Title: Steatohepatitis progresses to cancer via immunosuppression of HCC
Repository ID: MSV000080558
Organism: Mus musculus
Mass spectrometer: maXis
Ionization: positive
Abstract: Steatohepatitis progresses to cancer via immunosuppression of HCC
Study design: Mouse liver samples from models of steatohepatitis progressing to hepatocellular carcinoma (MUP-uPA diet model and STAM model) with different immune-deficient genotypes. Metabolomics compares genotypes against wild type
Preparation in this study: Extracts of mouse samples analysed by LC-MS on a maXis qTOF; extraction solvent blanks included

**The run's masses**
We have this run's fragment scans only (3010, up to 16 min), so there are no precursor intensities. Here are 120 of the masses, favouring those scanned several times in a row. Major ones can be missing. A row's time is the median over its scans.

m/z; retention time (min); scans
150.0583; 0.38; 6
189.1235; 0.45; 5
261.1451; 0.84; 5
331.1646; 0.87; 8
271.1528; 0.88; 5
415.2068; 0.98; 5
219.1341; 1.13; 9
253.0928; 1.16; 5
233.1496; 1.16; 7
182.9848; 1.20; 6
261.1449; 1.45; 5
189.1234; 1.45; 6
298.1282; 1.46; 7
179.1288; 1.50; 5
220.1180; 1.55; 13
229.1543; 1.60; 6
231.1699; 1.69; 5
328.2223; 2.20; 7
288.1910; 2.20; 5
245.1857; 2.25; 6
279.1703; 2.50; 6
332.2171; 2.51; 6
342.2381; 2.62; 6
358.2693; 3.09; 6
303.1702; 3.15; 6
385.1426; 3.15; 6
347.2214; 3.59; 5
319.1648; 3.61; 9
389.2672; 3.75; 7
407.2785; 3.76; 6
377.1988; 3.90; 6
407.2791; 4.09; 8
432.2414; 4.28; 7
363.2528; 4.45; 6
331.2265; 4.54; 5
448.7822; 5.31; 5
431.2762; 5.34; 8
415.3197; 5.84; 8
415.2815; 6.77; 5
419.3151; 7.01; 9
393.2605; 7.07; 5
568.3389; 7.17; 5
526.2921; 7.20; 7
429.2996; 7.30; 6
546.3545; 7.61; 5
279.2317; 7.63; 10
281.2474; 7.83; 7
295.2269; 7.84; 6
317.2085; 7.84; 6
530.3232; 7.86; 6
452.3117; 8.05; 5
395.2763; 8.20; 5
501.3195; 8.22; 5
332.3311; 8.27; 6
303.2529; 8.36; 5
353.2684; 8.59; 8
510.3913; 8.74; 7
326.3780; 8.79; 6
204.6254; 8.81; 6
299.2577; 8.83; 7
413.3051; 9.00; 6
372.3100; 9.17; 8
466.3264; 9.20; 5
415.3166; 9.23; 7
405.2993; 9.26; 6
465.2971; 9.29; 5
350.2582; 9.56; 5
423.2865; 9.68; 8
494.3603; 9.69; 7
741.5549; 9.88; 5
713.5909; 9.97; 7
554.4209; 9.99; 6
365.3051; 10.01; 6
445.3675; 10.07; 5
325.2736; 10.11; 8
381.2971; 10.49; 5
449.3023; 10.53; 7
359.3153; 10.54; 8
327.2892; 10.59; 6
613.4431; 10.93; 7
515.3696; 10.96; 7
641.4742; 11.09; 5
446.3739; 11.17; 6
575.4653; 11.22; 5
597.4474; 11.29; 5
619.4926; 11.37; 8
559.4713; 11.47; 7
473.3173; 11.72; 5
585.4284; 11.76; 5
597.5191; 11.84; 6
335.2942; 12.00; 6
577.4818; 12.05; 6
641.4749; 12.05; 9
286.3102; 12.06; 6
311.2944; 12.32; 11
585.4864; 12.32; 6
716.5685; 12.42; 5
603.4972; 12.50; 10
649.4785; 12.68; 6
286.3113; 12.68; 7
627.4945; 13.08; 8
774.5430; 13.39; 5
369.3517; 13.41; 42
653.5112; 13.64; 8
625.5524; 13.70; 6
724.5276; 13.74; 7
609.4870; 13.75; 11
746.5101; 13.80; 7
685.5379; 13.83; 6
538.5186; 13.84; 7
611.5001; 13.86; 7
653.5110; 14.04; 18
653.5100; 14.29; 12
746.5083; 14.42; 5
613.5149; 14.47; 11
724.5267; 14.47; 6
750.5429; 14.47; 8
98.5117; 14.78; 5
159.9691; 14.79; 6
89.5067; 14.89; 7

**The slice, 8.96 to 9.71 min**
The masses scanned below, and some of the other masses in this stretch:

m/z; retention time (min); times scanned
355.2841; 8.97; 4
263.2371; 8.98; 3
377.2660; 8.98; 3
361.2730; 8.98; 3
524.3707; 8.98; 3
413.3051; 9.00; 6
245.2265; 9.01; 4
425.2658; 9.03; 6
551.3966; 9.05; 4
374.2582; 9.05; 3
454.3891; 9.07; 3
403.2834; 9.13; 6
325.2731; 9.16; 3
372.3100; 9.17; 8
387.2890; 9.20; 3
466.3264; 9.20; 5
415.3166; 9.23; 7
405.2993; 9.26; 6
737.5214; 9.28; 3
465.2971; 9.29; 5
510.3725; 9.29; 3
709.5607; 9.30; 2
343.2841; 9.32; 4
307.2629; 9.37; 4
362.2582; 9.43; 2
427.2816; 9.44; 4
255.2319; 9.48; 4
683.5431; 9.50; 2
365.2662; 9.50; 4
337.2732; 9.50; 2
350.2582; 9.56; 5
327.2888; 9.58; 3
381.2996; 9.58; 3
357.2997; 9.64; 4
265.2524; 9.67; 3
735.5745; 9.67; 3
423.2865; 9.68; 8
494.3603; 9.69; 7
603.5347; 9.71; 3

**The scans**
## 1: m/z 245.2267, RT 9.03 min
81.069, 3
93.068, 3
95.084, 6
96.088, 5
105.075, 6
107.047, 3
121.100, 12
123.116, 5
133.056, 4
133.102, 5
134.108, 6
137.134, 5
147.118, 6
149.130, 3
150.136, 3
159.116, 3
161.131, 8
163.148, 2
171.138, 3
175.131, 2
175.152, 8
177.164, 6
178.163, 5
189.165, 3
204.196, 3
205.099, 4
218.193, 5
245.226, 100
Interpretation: The ion is C18H29+. This scan alone may not settle the call.

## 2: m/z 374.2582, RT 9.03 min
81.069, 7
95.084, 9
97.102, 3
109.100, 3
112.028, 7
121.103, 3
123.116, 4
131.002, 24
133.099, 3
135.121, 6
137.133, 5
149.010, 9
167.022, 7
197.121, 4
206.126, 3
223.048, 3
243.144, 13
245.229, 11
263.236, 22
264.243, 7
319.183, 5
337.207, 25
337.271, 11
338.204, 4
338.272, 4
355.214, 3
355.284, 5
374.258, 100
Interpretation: Low-mass fragments fit 137.133 C10H17+, 123.116 C9H15+, 97.102 C7H13+. No confident formula. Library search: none.

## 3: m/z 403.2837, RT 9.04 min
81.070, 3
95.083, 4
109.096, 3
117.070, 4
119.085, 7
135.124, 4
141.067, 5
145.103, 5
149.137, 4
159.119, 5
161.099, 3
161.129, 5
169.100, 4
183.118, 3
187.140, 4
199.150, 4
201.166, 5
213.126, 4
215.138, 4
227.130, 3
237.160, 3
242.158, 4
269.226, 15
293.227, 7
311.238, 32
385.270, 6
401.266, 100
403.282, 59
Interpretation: Tentative composition C25H39O4+.

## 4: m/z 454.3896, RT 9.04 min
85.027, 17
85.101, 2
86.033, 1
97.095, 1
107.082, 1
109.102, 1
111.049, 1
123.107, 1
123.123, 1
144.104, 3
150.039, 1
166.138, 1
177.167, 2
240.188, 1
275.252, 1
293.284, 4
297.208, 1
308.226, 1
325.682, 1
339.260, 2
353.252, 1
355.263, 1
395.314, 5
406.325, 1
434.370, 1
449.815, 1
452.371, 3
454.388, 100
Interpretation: Tentative composition C27H52NO4+.

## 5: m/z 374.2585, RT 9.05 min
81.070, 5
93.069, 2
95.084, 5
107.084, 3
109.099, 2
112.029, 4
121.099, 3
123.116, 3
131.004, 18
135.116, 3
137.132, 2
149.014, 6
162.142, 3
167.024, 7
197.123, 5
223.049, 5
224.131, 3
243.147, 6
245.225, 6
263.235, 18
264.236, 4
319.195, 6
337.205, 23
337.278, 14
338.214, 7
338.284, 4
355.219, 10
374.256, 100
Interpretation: Low-mass fragments fit 81.070 C6H9+. No confident formula. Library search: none.

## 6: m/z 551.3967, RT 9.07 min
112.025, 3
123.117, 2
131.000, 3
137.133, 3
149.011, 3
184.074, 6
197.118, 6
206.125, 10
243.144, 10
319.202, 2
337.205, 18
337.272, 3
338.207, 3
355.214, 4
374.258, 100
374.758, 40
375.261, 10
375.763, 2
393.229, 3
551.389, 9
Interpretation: Tentative composition C31H56N2O4P+. Another ion of the same compound would help confirm this.
Annotated peaks:
- 184.074 C5H15NO4P+

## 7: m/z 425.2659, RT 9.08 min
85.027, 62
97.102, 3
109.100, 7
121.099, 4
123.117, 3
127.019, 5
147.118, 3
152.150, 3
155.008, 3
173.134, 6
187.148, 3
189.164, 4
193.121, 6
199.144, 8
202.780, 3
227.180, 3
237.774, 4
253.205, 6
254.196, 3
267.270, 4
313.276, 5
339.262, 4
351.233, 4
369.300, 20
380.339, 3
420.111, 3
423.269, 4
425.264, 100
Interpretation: The ion is C25H38NaO4+. Another ion of the same compound would help confirm this.

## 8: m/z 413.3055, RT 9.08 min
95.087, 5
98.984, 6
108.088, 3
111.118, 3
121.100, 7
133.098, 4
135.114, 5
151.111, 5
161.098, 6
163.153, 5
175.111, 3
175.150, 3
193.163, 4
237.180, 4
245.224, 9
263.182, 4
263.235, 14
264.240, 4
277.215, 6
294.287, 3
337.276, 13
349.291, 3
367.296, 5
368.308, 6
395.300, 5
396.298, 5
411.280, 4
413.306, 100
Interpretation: Tentative composition C27H41O3+.

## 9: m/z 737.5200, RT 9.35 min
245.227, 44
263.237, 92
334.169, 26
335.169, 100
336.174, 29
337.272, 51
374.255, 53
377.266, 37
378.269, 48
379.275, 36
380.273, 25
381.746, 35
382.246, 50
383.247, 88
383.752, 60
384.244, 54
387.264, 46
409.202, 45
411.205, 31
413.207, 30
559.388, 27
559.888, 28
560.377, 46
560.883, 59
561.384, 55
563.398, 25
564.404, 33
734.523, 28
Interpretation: No confident formula. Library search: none.

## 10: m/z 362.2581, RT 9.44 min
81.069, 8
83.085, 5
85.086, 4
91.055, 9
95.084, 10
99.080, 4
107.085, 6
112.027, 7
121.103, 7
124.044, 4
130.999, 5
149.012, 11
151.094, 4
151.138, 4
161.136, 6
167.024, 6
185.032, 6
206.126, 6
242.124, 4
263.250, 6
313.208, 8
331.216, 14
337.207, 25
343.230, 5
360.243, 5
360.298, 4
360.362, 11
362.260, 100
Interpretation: Neutral losses: CH5N to 331.216. Low-mass fragments fit 107.085 C8H11+, 81.069 C6H9+. No confident formula. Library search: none.

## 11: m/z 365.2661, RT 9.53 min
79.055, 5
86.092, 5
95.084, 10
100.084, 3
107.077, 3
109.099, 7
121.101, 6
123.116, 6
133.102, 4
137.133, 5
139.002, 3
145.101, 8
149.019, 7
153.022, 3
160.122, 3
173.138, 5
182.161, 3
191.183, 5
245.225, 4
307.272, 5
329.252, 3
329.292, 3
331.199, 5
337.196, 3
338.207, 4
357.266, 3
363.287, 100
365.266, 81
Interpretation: Tentative composition C20H38NaO4+. Another ion of the same compound would help confirm this.

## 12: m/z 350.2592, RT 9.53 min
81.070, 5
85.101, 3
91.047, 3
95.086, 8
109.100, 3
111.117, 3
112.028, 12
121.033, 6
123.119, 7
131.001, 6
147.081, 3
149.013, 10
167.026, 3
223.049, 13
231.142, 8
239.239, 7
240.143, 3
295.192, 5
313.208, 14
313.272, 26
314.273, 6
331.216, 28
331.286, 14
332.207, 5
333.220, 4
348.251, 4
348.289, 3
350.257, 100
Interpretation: Low-mass fragments fit 111.117 C8H15+, 95.086 C7H11+, 85.101 C6H13+, 81.070 C6H9+. No confident formula. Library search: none.

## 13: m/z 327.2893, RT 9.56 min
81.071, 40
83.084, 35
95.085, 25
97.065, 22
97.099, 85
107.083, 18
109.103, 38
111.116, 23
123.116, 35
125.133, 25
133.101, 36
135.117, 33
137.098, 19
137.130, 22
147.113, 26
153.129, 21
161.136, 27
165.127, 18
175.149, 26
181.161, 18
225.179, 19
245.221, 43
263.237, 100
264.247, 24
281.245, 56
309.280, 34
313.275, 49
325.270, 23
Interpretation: Neutral losses: H2O to 309.280. Low-mass fragments fit 97.065 C6H9O+, 95.085 C7H11+. No confident formula. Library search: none.

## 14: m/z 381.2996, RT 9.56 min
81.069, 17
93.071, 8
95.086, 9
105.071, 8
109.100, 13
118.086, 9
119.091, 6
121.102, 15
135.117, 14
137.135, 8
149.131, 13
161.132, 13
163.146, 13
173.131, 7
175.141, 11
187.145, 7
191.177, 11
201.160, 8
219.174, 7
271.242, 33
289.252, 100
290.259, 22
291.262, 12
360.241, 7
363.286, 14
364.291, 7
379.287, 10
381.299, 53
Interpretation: The ion is C23H41O4+. This scan alone may not settle the call.
Annotated peaks:
- 95.086 C7H11+
- 135.117 C10H15+
- 161.132 C12H17+
- 173.131 C13H17+
- 219.174 C15H23O+
- 271.242 C20H31+
- 289.252 C20H33O+ loss of C3H8O3
- 381.299 precursor

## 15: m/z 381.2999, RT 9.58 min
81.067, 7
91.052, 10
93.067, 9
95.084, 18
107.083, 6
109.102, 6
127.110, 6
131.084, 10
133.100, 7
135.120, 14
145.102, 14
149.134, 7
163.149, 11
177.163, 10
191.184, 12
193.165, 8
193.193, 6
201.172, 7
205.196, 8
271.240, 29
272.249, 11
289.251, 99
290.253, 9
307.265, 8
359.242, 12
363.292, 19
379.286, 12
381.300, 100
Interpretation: Likely the lipid MG 20:3 (C23H40O4, [M+H]+).
Annotated peaks:
- 95.084 C7H11+
- 109.102 C8H13+
- 163.149 C12H19+
- 177.163 C13H21+
- 205.196 C15H25+
- 272.249 C20H32+•
- 289.251 C20H33O+ loss of C3H8O3
- 381.300 precursor

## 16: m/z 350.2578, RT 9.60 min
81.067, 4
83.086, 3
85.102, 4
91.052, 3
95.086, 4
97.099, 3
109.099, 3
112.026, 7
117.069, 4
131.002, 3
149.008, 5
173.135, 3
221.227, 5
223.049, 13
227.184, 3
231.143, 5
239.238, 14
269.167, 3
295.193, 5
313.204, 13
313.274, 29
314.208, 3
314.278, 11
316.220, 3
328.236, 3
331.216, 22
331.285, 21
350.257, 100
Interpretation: Low-mass fragments fit 117.069 C9H9+, 85.102 C6H13+, 83.086 C6H11+. No confident formula. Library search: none.

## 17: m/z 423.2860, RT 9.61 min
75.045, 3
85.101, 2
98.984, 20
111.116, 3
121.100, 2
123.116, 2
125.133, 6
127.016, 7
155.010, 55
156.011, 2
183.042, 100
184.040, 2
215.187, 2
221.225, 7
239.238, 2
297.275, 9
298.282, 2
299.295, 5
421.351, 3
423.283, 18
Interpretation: Tentative composition C21H44O6P+. This scan alone may not settle the call.
Annotated peaks:
- 98.984 H4O4P+
- 125.133 C9H17+
- 127.016 C2H8O4P+
- 155.010 C3H8O5P+
- 183.042 C5H12O5P+
- 221.225 C16H29+
- 299.295 C19H39O2+
- 423.283 precursor

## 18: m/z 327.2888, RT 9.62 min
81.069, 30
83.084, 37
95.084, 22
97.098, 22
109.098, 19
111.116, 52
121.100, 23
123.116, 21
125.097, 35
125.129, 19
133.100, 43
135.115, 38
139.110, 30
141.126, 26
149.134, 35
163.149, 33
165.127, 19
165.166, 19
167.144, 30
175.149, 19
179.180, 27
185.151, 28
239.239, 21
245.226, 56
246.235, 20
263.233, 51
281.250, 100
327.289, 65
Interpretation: The ion is C20H39O3+. This scan alone may not settle the call.

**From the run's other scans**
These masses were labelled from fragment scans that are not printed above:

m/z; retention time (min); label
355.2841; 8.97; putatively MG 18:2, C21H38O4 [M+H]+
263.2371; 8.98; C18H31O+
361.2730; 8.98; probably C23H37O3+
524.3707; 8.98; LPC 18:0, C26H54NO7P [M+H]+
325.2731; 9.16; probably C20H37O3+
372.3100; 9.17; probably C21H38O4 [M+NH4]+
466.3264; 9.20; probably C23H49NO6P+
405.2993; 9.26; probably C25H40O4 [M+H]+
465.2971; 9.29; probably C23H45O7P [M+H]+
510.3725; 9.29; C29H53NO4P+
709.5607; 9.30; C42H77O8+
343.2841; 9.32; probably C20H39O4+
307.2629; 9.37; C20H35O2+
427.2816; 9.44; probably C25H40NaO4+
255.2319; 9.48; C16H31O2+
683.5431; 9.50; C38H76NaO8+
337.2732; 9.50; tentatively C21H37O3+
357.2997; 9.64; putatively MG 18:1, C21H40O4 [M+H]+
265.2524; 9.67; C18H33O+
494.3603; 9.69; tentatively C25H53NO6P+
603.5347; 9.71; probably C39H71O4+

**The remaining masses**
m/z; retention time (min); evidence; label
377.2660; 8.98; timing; probably [M+Na]+ of the molecule that gives 355.2841 (putatively MG 18:2)
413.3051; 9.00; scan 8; tentatively C27H41O3+
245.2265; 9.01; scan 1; probably C18H29+
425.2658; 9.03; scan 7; probably C25H38NaO4+
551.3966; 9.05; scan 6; tentatively C31H56N2O4P+
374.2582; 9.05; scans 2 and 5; unknown
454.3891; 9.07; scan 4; tentatively C27H52NO4+
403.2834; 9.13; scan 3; tentatively C25H39O4+
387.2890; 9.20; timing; probably [M+H-H2O]+ of the molecule that gives 405.2993 (C25H40O4)
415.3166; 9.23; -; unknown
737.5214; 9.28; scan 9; unknown
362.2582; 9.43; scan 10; unknown
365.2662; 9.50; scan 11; tentatively C20H38NaO4+
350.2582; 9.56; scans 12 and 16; unknown
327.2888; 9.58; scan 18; probably C20H39O3+
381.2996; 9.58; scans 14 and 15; likely MG 20:3, C23H40O4 [M+H]+
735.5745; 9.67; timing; probably [2M+Na]+ of the molecule that gives 357.2997 (putatively MG 18:1)
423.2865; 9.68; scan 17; tentatively C21H44O6P+

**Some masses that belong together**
- At 8.97 min, 2 masses probably come from one molecule, putatively MG 18:2 (C21H38O4): 355.2841 [M+H]+ and 377.2660 [M+Na]+.
- At 9.26 min, 2 masses probably come from one molecule, C25H40O4: 405.2993 [M+H]+ and 387.2890 [M+H-H2O]+.
- At 9.64 min, 2 masses probably come from one molecule, putatively MG 18:1 (C21H40O4): 357.2997 [M+H]+ and 735.5745 [2M+Na]+.